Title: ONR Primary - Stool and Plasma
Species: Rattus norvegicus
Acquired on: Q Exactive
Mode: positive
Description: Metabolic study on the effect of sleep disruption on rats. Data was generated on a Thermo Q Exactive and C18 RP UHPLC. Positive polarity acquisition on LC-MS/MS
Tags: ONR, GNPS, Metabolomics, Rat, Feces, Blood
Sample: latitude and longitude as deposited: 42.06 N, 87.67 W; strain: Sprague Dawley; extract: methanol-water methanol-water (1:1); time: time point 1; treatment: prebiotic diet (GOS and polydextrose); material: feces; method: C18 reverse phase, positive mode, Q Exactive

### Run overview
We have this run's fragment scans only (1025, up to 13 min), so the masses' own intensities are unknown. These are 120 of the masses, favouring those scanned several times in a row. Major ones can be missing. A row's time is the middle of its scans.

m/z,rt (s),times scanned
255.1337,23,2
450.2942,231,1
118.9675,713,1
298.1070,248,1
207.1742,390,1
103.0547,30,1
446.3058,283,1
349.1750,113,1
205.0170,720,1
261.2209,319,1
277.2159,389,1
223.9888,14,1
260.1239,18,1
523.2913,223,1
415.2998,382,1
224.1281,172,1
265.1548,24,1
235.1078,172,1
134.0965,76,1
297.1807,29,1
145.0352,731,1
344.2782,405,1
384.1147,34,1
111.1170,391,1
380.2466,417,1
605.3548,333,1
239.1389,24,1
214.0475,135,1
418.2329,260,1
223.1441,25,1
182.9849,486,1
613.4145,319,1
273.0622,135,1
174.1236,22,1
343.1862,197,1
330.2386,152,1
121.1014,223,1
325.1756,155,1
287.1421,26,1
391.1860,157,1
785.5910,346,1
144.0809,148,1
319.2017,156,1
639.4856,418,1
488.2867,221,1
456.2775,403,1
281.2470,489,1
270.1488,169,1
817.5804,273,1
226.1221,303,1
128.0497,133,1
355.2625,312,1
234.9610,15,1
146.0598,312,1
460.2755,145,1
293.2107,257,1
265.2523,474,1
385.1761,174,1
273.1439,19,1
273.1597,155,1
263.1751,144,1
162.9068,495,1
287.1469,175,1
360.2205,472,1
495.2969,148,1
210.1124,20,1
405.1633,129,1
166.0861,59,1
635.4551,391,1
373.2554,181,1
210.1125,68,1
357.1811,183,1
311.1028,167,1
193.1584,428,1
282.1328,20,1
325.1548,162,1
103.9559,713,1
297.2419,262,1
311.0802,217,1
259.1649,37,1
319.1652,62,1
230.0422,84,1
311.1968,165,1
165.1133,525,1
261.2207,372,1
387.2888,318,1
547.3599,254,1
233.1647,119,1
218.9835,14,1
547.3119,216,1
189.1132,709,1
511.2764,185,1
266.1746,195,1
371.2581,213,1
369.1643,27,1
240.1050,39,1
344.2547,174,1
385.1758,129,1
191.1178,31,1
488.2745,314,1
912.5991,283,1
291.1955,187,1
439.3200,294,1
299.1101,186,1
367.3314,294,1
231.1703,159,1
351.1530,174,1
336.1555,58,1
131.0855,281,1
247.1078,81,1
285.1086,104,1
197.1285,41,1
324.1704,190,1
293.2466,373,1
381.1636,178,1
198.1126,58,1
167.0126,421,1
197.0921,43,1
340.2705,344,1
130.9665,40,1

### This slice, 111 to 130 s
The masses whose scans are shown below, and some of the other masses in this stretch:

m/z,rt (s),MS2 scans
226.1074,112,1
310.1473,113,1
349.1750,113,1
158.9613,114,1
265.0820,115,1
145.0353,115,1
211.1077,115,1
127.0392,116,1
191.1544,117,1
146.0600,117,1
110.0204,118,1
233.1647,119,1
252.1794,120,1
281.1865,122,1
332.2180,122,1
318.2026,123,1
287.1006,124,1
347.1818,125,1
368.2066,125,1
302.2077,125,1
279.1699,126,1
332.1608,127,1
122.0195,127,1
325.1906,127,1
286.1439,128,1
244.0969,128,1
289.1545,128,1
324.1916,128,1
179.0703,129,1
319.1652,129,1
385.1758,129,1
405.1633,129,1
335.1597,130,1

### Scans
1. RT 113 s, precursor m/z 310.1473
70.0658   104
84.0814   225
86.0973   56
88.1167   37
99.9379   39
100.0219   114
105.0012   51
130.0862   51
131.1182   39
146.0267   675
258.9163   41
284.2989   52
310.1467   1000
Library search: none. Tentative formulas, best first: C16H24NO3S+ 0.58. The first would be C16H23NO3S as [M+H]+. Assuming C16H24NO3S+: fragment formulas: 146.0267 C5H8NO2S+, 130.0862 C6H12NO2+, 105.0012 C3H5O2S+, 100.0219 C4H6NS+, 86.0973 C5H12N+, 84.0814 C5H10N+, 70.0658 C4H8N+.

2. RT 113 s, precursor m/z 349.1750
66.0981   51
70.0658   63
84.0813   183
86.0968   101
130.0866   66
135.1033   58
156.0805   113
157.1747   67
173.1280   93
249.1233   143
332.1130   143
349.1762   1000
Best ion formula, uncertain: C18H25N2O5+. This scan alone may not settle the call.
Annotated peaks:
- 70.0658 C4H8N+
- 84.0813 C5H10N+
- 86.0968 C5H12N+
- 130.0866 C6H12NO2+
- 156.0805 C11H10N+
- 173.1280 C8H17N2O2+
- 249.1233 C13H17N2O3+
- 349.1762 C18H25N2O5+ precursor

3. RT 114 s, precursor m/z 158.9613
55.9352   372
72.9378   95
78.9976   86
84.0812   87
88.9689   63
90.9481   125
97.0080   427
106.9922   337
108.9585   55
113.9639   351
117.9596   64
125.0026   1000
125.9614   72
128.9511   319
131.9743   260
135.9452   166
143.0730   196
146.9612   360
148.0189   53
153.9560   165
Likely salt cluster ion.

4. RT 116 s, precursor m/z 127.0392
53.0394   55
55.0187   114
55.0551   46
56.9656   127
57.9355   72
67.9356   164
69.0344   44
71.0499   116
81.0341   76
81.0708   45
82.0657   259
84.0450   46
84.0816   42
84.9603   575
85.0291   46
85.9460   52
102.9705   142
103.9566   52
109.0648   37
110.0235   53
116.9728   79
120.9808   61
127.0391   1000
Best ion formula, uncertain: C6H7O3+. This scan alone may not settle the call.

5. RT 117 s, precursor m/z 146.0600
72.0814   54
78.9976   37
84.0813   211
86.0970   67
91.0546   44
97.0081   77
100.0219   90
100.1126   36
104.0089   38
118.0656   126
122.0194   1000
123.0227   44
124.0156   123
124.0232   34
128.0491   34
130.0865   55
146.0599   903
The ion is C9H8NO+. May be an in-source fragment. Much of the strong signal is not assigned to this ion.

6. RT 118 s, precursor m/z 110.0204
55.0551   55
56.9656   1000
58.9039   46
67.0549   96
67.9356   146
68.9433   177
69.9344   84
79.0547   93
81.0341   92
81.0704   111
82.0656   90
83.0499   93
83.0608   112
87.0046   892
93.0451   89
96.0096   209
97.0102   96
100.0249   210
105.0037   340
Likely inorganic or metal-containing ion. This scan alone may not settle the call.

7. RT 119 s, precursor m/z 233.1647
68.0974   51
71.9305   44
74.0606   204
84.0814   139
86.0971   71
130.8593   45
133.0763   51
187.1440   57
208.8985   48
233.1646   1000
Likely formula C14H20N2O ([M+H]+, ion C14H21N2O+).
Annotated peaks:
- 74.0606 C3H8NO+
- 84.0814 C5H10N+
- 86.0971 C5H12N+
- 133.0763 C8H9N2+
- 233.1646 C14H21N2O+ precursor
Structure candidates for C14H20N2O [M+H]+, most likely first:
- Cc1cccc(C)c1NC(=O)C1CCCCN1 (0.10)
- Pyrrocaine, Cc1cccc(C)c1NC(=O)CN1CCCC1 (0.04)
- other (0.86)

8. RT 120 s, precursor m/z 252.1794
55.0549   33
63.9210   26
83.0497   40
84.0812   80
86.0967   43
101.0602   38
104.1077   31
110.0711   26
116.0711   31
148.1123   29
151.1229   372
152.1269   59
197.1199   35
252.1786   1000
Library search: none. Formula: undetermined. Low-mass fragments fit 148.1123 C10H14N+, 104.1077 C5H14NO+, 86.0967 C5H12N+, 84.0812 C5H10N+, 55.0549 C4H7+. Commonly read as 84.0812 (lysine or pipecolate immonium), though other structures fit.

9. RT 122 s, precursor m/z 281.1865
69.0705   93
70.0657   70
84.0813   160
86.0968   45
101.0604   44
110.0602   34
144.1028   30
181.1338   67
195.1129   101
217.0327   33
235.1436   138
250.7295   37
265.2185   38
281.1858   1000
Best ion formula, uncertain: C15H25N2O3+.
Annotated peaks:
- 69.0705 C5H9+
- 70.0657 C4H8N+
- 84.0813 C5H10N+
- 86.0968 C5H12N+
- 101.0604 C5H9O2+
- 110.0602 C6H8NO+
- 144.1028 C7H14NO2+
- 181.1338 C10H17N2O+
- 195.1129 C10H15N2O2+ (loss of C5H10O)
- 235.1436 C13H19N2O2+ (loss of C2H6O)
- 281.1858 C15H25N2O3+ precursor

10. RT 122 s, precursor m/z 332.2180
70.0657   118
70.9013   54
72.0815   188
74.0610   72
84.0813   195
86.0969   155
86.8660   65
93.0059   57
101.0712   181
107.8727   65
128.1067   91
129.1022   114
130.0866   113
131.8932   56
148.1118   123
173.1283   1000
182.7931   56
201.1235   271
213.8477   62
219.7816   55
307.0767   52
Likely formula C15H29N3O5 ([M+H]+, ion C15H30N3O5+).
Annotated peaks:
- 70.0657 C4H8N+
- 72.0815 C4H10N+
- 74.0610 C3H8NO+
- 84.0813 C5H10N+
- 86.0969 C5H12N+
- 101.0712 C4H9N2O+
- 128.1067 C7H14NO+
- 129.1022 C6H13N2O+
- 130.0866 C6H12NO2+
- 148.1118 C10H14N+
- 173.1283 C8H17N2O2+
- 201.1235 C9H17N2O3+
Structure candidates for C15H29N3O5 [M+H]+, most likely first:
- Thr-Val-Leu, CC(C)CC(NC(=O)C(NC(=O)C(N)C(C)O)C(C)C)C(=O)O (0.21)
- Thr-Val-Ile, CCC(C)C(NC(=O)C(NC(=O)C(N)C(C)O)C(C)C)C(=O)O (0.09)
- other (0.70)

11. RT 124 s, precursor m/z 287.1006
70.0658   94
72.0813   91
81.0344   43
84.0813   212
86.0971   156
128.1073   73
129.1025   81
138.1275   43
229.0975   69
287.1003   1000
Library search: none. Formula: undetermined. Low-mass fragments fit 129.1025 C6H13N2O+, 128.1073 C7H14NO+, 86.0971 C5H12N+, 84.0813 C5H10N+, 72.0813 C4H10N+, 70.0658 C4H8N+. Commonly read as 86.0971 (leucine or isoleucine immonium), 84.0813 (lysine or pipecolate immonium), 70.0658 (proline immonium), though other structures fit.

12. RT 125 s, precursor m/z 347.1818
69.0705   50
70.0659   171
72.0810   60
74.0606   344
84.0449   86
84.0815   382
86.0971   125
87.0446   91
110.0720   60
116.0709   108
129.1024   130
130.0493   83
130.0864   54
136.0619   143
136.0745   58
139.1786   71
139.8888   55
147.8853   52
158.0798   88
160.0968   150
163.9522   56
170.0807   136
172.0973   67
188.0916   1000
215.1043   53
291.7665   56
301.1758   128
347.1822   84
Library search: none. Tentative formulas, best first: C15H27N2O7+ 0.41. Low-mass fragments fit 172.0973 C8H14NO3+, 160.0968 C7H14NO3+, 136.0619 C5H6N5+, 130.0864 C6H12NO2+, 129.1024 C6H13N2O+, 116.0709 C5H10NO2+, 87.0446 C4H7O2+, 86.0971 C5H12N+, 84.0815 C5H10N+, 84.0449 C4H6NO+, 74.0606 C3H8NO+, 72.0810 C4H10N+, 70.0659 C4H8N+, 69.0705 C5H9+. Commonly read as 84.0815 (lysine or pipecolate immonium), 70.0659 (proline immonium), though other structures fit.

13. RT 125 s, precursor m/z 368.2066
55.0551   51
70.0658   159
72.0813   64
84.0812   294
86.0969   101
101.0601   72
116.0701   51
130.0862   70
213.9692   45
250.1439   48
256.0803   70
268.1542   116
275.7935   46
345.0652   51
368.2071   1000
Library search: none. Tentative formulas, best first: C19H30NO6+ 0.75. Assuming C19H30NO6+: peaks explained: 268.1542 C14H22NO4+, 250.1439 C14H20NO3+, 101.0601 C5H9O2+, 55.0551 C4H7+.

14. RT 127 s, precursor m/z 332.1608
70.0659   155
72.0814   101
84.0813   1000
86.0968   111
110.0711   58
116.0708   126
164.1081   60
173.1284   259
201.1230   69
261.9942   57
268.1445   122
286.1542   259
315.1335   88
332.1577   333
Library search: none. Tentative formulas, best first: C17H22N3O4+ 0.83. The first would be C17H21N3O4 as [M+H]+. Assuming C17H22N3O4+: fragment formulas: 315.1335 C17H19N2O4+, 268.1445 C16H18N3O+, 201.1230 C9H17N2O3+, 173.1284 C8H17N2O2+, 164.1081 C10H14NO+, 116.0708 C5H10NO2+, 110.0711 C5H8N3+, 86.0968 C5H12N+, 84.0813 C5H10N+, 72.0814 C4H10N+, 70.0659 C4H8N+. Losses from the precursor: CH2O2 + H2O to 268.1445.

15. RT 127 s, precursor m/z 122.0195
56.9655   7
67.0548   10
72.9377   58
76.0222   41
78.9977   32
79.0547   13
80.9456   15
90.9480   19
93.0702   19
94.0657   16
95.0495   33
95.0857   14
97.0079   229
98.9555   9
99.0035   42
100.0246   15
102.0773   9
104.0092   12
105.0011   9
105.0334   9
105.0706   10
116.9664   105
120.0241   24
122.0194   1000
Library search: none. Formula: undetermined.

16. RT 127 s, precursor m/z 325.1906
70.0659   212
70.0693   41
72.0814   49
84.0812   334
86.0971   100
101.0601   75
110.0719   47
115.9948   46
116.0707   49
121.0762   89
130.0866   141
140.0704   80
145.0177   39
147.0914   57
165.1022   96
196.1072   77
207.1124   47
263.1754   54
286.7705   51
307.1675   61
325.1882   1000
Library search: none. Formula: undetermined. Low-mass fragments fit 165.1022 C9H13N2O+, 147.0914 C9H11N2+, 130.0866 C6H12NO2+, 121.0762 C7H9N2+, 116.0707 C5H10NO2+, 101.0601 C5H9O2+, 86.0971 C5H12N+, 84.0812 C5H10N+, 72.0814 C4H10N+. Commonly read as 86.0971 (leucine or isoleucine immonium), 84.0812 (lysine or pipecolate immonium), though other structures fit.

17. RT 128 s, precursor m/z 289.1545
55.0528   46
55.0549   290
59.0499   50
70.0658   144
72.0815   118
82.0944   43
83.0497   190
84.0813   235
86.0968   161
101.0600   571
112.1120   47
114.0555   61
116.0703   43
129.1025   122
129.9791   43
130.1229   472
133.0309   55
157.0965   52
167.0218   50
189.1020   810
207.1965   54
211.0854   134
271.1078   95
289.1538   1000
Best ion formula, uncertain: C16H21N2O3+. This scan alone may not settle the call.
Annotated peaks:
- 55.0549 C4H7+
- 59.0499 C3H7O+
- 70.0658 C4H8N+
- 72.0815 C4H10N+
- 83.0497 C5H7O+
- 84.0813 C5H10N+
- 86.0968 C5H12N+
- 101.0600 C5H9O2+
- 112.1120 C7H14N+
- 114.0555 C5H8NO2+
- 116.0703 C5H10NO2+
- 129.1025 C6H13N2O+
- 130.1229 C7H16NO+
- 157.0965 C7H13N2O2+
- 189.1020 C11H13N2O+
- 289.1538 C16H21N2O3+ precursor

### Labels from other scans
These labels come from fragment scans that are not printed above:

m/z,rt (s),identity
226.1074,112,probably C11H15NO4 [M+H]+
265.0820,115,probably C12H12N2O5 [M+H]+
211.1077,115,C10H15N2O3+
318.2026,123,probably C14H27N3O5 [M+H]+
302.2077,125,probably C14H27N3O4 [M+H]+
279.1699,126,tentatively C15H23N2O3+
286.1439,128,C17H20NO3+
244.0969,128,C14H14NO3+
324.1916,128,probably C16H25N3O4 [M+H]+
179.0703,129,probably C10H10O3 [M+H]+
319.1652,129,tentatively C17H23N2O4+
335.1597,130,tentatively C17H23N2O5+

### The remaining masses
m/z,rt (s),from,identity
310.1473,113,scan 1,unknown
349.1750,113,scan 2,tentatively C18H25N2O5+
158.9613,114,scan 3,probably a salt cluster ion
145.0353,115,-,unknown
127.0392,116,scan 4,tentatively C6H7O3+
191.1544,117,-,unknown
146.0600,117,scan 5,probably C9H8NO+ (the spectrum may be mixed)
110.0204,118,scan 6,probably an inorganic or metal-containing ion
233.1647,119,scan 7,probably C14H20N2O [M+H]+
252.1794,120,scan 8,unknown
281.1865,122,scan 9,tentatively C15H25N2O3+
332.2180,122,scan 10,probably C15H29N3O5 [M+H]+
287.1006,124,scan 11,unknown
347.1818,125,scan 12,unknown
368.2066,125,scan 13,unknown
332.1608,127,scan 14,unknown
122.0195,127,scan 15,unknown
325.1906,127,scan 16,unknown
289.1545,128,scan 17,tentatively C16H21N2O3+
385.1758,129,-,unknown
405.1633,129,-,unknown